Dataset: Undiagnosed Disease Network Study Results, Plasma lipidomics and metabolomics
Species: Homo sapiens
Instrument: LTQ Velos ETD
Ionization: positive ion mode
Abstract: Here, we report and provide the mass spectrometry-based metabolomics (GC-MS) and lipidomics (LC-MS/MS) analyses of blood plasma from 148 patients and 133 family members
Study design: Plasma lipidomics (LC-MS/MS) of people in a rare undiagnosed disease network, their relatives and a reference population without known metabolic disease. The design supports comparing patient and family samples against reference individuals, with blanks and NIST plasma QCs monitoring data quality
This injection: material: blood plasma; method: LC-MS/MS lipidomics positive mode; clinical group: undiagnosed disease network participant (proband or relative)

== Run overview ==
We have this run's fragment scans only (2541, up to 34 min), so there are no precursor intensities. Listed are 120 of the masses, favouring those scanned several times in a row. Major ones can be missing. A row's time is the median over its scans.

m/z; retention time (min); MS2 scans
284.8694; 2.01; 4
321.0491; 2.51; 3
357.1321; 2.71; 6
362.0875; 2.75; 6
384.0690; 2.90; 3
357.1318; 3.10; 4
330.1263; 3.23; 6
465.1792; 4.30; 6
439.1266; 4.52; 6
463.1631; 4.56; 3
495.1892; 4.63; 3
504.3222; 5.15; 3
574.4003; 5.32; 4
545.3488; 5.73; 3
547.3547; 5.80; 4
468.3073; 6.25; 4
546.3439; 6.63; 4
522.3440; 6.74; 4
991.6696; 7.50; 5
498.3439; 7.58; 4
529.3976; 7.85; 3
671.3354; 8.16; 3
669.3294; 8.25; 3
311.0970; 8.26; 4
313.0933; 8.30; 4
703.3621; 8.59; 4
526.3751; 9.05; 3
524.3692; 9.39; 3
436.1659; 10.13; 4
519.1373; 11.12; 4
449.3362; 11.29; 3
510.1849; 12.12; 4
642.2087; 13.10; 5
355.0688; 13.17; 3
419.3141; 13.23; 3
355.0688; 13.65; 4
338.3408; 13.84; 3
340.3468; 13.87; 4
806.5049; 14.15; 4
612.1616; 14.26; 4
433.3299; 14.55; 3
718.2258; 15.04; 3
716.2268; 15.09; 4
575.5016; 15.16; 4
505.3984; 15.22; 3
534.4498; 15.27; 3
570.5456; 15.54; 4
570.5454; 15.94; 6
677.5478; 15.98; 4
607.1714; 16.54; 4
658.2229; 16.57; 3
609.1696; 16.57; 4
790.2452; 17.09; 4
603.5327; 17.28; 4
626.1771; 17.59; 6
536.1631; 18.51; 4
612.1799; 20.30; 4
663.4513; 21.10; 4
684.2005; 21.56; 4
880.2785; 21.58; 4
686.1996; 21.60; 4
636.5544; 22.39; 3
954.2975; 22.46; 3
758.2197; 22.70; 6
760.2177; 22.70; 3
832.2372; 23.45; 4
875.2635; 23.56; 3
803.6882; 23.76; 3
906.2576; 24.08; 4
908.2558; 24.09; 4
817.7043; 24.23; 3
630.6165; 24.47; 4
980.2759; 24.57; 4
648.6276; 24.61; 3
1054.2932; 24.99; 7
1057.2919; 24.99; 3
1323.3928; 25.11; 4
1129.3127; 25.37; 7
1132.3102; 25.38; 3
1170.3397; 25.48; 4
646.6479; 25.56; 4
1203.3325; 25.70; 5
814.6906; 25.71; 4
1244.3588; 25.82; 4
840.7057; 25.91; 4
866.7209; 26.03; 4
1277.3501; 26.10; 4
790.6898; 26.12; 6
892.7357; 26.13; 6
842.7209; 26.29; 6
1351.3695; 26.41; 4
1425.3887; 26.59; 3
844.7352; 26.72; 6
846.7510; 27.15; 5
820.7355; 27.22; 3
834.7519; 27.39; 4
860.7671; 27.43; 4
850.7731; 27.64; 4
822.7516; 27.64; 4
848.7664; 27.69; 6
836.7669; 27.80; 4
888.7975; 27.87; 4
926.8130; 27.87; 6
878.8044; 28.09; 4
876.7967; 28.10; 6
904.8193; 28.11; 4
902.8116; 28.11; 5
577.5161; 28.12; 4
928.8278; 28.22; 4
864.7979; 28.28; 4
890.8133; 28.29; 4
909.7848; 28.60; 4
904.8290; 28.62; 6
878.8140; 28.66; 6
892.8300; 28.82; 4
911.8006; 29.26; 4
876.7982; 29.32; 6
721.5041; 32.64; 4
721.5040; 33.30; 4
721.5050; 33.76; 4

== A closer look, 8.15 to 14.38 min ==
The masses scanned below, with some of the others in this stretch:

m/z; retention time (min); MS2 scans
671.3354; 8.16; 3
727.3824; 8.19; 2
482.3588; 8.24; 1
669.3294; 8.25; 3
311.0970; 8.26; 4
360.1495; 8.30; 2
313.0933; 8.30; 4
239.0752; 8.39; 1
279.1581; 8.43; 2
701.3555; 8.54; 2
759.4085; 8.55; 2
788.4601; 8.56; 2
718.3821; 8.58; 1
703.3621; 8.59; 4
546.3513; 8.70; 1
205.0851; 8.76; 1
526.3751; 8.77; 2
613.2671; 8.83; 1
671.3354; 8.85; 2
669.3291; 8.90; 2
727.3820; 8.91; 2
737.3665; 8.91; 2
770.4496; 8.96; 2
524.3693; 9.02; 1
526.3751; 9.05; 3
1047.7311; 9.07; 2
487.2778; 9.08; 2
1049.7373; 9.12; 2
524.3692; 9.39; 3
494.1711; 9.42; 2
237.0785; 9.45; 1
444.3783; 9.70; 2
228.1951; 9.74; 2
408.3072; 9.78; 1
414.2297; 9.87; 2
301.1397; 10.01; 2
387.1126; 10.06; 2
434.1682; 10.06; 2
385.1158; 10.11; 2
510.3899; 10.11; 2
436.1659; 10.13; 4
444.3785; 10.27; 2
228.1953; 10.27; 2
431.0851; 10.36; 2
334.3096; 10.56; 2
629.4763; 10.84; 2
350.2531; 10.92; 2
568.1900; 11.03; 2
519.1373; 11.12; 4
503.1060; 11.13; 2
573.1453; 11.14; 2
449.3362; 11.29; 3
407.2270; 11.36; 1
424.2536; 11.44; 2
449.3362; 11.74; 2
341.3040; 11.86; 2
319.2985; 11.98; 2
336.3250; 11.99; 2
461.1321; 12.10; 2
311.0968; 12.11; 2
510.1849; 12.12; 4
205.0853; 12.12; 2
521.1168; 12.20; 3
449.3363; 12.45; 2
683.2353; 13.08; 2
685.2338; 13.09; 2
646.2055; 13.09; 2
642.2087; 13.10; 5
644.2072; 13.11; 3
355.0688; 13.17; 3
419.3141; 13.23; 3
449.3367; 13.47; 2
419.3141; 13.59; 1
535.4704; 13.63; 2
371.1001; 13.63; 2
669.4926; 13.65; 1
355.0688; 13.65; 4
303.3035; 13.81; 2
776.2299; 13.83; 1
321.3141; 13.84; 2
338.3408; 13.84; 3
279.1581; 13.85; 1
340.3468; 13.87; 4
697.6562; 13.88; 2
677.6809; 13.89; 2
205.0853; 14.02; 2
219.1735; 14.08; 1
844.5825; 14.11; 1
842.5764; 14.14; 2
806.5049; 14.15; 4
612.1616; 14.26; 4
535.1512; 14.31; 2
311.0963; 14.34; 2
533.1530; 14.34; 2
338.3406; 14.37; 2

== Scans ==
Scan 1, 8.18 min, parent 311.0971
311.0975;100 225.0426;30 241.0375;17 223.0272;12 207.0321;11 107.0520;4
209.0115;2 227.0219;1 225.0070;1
Likely siloxane background ion.

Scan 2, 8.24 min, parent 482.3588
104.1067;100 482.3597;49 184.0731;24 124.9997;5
Likely the lipid LPC O-16:0 (C24H52NO6P, [M+H]+).
Fragment ions:
  104.1067: C5H14NO+
  124.9997: C2H6O4P+
  184.0731: C5H15NO4P+
  482.3597: C24H53NO6P+ precursor

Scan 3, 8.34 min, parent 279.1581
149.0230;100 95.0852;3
[M+H]+ of C16H22O4; a weak lead is Dibutyl phthalate, CCCCOC(=O)c1ccccc1C(=O)OCCCC or something close to it.
Fragment ions:
  149.0230: C8H5O3+

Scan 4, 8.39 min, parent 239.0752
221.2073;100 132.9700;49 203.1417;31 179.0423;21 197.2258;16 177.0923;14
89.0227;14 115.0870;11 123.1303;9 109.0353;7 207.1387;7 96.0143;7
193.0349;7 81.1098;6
By mass alone: 115.0870 C5H11N2O+, 89.0227 C3H5O3+.

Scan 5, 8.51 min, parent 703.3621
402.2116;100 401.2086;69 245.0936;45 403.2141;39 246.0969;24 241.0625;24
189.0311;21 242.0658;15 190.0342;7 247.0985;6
Tentative composition C35H59O10P2+. The selected precursor is its M+2 isotope peak.

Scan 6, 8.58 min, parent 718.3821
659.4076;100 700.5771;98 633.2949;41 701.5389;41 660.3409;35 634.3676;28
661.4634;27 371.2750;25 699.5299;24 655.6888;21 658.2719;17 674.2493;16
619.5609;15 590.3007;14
Tentative composition C35H62NO10P2+. This ion alone may not settle the call.

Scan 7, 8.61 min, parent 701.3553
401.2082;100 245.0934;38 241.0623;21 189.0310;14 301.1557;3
Tentative composition C35H59O10P2+.
Fragment ions:
  189.0310: C7H10O4P+
  241.0623: C11H14O4P+
  245.0934: C11H18O4P+
  401.2082: C20H34O6P+

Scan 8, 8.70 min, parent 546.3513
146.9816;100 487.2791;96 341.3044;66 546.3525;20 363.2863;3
Likely the lipid LPC 18:0 (C26H54NO7P, [M+Na]+).
Fragment ions:
  146.9816: C2H5NaO4P+
  341.3044: C21H41O3+
  487.2791: C23H45NaO7P+ (C3H9N lost)
  546.3525: C26H54NNaO7P+ precursor

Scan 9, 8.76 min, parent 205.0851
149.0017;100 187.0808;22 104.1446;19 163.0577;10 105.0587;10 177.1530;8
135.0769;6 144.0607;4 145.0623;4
Tentative composition C12H13O3+. A better scan would help confirm this. Some main peaks are unassigned, so the spectrum may be mixed.

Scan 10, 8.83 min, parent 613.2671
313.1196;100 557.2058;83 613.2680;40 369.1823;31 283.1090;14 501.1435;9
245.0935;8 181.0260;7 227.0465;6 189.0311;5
Mass differences fit C4H8 to 557.2058. Candidate ion formulas, none certain: C30H47O9P2+ 0.30.

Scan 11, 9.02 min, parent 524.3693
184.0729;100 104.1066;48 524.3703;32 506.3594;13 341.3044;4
Level 3: LPC 18:0 | C26H54NO7P | [M+H]+.
Fragment ions:
  104.1066: C5H14NO+
  184.0729: C5H15NO4P+
  506.3594: C26H53NO6P+ (H2O lost)
  524.3703: C26H55NO7P+ precursor

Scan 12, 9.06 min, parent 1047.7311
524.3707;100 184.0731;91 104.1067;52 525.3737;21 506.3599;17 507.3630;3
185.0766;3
Elutes with scan 11, and together they fit one molecule, C26H54NO7P, as [M+H]+ there and [2M+H]+ here. The ion is then C52H109N2O14P2+.
Fragment ions:
  104.1067: C5H14NO+
  184.0731: C5H15NO4P+
  506.3599: C26H53NO6P+

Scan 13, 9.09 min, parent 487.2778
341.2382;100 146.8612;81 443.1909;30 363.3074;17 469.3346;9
Tentative composition C23H45NaO7P+. A better scan would help confirm this.

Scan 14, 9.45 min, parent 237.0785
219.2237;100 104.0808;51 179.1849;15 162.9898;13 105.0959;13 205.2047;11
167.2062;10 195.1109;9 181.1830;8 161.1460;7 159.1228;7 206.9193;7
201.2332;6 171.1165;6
Unassigned.

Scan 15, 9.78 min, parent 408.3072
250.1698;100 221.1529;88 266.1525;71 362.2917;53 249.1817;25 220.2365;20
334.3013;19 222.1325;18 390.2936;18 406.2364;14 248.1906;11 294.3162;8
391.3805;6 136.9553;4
Tentative composition C22H43NNaO4+. This ion alone may not settle the call. Some main peaks are unassigned, so the spectrum may be mixed.

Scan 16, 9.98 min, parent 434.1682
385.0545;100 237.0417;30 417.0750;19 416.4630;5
Tentative composition C22H26F2N3O2S+. A better scan would help confirm this. Some main peaks are unassigned, so the spectrum may be mixed.

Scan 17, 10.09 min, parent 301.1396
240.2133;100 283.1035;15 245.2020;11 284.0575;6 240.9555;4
Tentative composition C16H22NaO4+. A better scan would help confirm this.

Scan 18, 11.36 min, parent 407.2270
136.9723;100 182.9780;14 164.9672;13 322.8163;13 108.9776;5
Ion C20H39O4S2+, likely [M+H]+ of C20H38O4S2; structure open.
Fragment ions:
  108.9776: C2H5OS2+
  136.9723: C3H5O2S2+
  164.9672: C4H5O3S2+
  182.9780: C4H7O4S2+
Chance of each structure for C20H38O4S2 [M+H]+:
  CCCCC(CC)COC(=O)CSSCC(=O)OCC(CC)CCCC (0.08)
  CC(C)CCCCCOC(=O)CSSCC(=O)OCCCCCC(C)C (0.05)
  CCCCCCCCCCCCCCCCOC(=O)CSSCC(=O)O (in silico) (0.04)
  CC(C)CCC(C)COC(=O)CSSCC(=O)OCC(C)CCC(C)C (0.03)
  CCCCC(CCC)OC(=O)CSSCC(=O)OC(CCC)CCCC (0.03)
  none of these (0.77)

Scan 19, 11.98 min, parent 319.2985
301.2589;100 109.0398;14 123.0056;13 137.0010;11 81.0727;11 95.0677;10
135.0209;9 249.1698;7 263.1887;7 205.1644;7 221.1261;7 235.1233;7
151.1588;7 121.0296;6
Composition C22H39O+; not identified further. A better scan would help confirm this. Some main peaks are unassigned, so the spectrum may be mixed.

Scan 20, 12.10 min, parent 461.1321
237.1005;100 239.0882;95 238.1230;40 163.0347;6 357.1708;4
Candidate ion formulas, none certain: C17H25N4O9S+ 0.15.

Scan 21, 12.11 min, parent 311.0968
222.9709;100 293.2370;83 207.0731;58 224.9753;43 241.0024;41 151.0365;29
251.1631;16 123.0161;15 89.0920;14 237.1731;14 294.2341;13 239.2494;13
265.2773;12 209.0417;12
Likely siloxane background ion. A better scan would help confirm this.

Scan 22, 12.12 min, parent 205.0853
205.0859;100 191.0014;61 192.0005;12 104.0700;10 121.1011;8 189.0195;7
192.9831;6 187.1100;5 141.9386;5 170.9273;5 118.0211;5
Tentative composition C12H13O3+. A better scan would help confirm this.

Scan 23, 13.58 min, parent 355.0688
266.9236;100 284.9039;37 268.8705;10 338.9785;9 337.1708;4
Likely inorganic or metal-containing ion.

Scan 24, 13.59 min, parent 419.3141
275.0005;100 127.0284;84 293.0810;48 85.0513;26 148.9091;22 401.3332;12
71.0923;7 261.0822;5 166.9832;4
Composition C26H43O4+; not identified further. A better scan would help confirm this. Some main peaks are unassigned, so the spectrum may be mixed.

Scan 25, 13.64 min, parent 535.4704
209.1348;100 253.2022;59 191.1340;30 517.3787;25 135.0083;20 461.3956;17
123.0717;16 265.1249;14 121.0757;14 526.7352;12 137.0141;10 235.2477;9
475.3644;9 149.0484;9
Composition C34H63O4+; not identified further. A better scan would help confirm this. Some main peaks are unassigned, so the spectrum may be mixed.

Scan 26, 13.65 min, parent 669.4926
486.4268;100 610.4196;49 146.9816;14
Tentatively the lipid SM 30:1;O2 (C35H71N2O6P, [M+Na]+).
Fragment ions:
  146.9816: C2H5NaO4P+
  486.4268: C30H57NNaO2+
  610.4196: C32H62NNaO6P+ (C3H9N lost)

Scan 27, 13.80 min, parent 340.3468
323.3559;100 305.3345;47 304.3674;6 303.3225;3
Tentative composition C22H44NO+. The selected precursor is its M+2 isotope peak.

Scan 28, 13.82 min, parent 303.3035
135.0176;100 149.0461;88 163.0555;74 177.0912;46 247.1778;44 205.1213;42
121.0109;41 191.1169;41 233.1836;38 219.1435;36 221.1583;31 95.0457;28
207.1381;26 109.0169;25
Composition C22H39+; not identified further. A better scan would help confirm this. Some main peaks are unassigned, so the spectrum may be mixed.

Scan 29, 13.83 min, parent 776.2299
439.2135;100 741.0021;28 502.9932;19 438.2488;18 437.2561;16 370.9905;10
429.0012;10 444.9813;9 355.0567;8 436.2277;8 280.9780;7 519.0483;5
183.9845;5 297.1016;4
Likely siloxane background ion. A better scan would help confirm this.

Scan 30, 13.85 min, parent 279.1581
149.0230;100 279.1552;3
[M+H]+ of C16H22O4; a weak lead is Dibutyl phthalate, CCCCOC(=O)c1ccccc1C(=O)OCCCC or something close to it.
Fragment ions:
  149.0230: C8H5O3+

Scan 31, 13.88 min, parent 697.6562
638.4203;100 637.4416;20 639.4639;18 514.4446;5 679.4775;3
Composition C44H86N2NaO2+; not identified further. This ion alone may not settle the call. Some main peaks are unassigned, so the spectrum may be mixed.

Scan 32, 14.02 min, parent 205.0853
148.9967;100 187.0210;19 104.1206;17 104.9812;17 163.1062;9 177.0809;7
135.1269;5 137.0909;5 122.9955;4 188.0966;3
Tentative composition C12H13O3+. A better scan would help confirm this. Some main peaks are unassigned, so the spectrum may be mixed.

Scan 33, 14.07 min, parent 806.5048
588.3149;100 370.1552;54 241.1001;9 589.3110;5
Ion C48H69N3NaO6+, likely [M+Na]+ of C48H69N3O6; structure open. Class: Benzene and substituted derivatives. A better scan would help confirm this.
Fragment ions:
  241.1001: C19H13+
  588.3149: C33H45N2NaO6+•

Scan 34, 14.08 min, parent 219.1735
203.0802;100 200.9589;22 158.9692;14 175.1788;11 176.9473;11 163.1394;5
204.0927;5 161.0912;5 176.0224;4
Tentative composition C15H23O+. A better scan would help confirm this. Some main peaks are unassigned, so the spectrum may be mixed.

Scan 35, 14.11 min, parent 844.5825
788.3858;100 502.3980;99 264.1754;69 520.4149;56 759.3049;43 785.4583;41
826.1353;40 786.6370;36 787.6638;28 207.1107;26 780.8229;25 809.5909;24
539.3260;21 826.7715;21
Tentative composition C49H83NO8P+. A better scan would help confirm this. Some main peaks are unassigned, so the spectrum may be mixed.

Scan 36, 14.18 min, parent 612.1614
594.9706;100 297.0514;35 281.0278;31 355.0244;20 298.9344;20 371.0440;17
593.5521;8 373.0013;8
Likely siloxane background ion. A better scan would help confirm this.

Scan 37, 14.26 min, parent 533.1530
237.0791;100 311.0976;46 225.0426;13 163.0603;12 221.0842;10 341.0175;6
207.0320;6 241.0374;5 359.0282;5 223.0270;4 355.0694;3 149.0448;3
Candidate ion formulas, none certain: C20H29N4O11S+ 0.19.

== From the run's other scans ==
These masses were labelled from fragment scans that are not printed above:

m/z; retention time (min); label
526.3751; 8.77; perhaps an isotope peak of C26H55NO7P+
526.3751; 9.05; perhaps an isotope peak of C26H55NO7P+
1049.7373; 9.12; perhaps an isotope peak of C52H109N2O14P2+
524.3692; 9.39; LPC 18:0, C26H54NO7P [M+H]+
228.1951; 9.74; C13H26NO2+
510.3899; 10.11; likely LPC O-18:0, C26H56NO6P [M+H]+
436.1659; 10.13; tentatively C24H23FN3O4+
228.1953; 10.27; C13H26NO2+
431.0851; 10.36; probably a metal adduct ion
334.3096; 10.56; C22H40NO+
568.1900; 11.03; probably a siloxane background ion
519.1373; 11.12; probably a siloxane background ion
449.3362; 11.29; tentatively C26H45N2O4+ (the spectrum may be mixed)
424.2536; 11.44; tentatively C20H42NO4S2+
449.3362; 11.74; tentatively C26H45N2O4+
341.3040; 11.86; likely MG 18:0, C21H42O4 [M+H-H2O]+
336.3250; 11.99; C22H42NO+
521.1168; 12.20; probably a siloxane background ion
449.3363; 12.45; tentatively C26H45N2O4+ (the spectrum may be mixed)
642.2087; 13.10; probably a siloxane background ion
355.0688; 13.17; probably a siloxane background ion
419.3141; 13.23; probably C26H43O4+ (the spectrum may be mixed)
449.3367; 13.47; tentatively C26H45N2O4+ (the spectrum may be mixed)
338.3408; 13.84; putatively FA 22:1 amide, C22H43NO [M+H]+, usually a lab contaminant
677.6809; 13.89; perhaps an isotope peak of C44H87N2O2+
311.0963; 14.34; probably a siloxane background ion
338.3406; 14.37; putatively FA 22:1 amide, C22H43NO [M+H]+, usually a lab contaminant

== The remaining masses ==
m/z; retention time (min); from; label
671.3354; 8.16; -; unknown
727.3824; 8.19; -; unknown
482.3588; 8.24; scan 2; likely LPC O-16:0, C24H52NO6P [M+H]+
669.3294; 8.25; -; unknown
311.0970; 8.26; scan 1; probably a siloxane background ion
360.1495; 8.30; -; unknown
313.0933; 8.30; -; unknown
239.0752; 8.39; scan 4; unknown
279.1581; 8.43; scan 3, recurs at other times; tentatively Dibutyl phthalate or an isomer, C16H22O4 [M+H]+, usually a lab contaminant (perhaps background, or a peak's tail)
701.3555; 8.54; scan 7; tentatively C35H59O10P2+
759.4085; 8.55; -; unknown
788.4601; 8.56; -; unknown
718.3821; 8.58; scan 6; tentatively C35H62NO10P2+
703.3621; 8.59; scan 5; perhaps an isotope peak of C35H59O10P2+
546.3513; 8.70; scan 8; likely LPC 18:0, C26H54NO7P [M+Na]+
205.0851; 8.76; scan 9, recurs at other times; tentatively C12H13O3+ (the spectrum may be mixed) (perhaps background, or a peak's tail)
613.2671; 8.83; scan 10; unknown
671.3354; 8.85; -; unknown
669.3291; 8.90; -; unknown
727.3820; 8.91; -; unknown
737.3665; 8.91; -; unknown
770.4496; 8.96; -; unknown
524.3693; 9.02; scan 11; LPC 18:0, C26H54NO7P [M+H]+
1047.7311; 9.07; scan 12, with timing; probably [2M+H]+ of the molecule that gives 524.3693 (LPC 18:0)
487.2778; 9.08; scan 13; tentatively C23H45NaO7P+
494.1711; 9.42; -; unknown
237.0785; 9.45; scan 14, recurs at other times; unknown (perhaps background, or a peak's tail)
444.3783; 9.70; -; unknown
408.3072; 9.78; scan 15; tentatively C22H43NNaO4+ (the spectrum may be mixed)
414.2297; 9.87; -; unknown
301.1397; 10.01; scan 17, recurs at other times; tentatively C16H22NaO4+ (perhaps background, or a peak's tail)
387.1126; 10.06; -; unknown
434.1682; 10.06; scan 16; tentatively C22H26F2N3O2S+ (the spectrum may be mixed)
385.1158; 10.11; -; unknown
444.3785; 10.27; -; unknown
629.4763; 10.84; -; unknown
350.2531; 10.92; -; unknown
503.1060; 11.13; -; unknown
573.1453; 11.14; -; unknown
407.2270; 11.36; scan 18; probably C20H38O4S2 [M+H]+
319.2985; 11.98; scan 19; probably C22H39O+ (the spectrum may be mixed)
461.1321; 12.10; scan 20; unknown
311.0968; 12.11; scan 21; probably a siloxane background ion
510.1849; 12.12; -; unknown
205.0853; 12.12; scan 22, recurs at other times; tentatively C12H13O3+ (perhaps background, or a peak's tail)
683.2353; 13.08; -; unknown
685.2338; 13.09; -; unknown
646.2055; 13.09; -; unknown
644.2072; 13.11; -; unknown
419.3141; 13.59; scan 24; probably C26H43O4+ (the spectrum may be mixed)
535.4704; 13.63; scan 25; probably C34H63O4+ (the spectrum may be mixed)
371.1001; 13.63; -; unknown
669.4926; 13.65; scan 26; tentatively SM 30:1;O2, C35H71N2O6P [M+Na]+
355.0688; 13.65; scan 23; probably an inorganic or metal-containing ion
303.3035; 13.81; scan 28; probably C22H39+ (the spectrum may be mixed)
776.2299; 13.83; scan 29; probably a siloxane background ion
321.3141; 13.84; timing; probably [M+H-NH3]+ of the molecule that gives 338.3408 (putatively FA 22:1 amide), usually a lab contaminant
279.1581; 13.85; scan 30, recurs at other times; tentatively Dibutyl phthalate or an isomer, C16H22O4 [M+H]+, usually a lab contaminant (perhaps background, or a peak's tail)
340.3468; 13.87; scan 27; perhaps an isotope peak of C22H44NO+
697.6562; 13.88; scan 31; probably C44H86N2NaO2+ (the spectrum may be mixed)
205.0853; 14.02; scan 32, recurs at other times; tentatively C12H13O3+ (the spectrum may be mixed) (perhaps background, or a peak's tail)
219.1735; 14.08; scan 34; tentatively C15H23O+ (the spectrum may be mixed)
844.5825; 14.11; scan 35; tentatively C49H83NO8P+ (the spectrum may be mixed)
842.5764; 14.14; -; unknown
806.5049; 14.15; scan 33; probably C48H69N3O6 [M+Na]+
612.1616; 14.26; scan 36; probably a siloxane background ion
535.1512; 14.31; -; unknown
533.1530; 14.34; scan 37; unknown

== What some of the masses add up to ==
- At 9.02 min, 2 masses probably come from one molecule, LPC 18:0 (C26H54NO7P): 524.3693 [M+H]+ and 1047.7311 [2M+H]+.
- At 13.84 min, 2 masses probably come from one molecule, putatively FA 22:1 amide (C22H43NO), usually a lab contaminant: 338.3408 [M+H]+ and 321.3141 [M+H-NH3]+.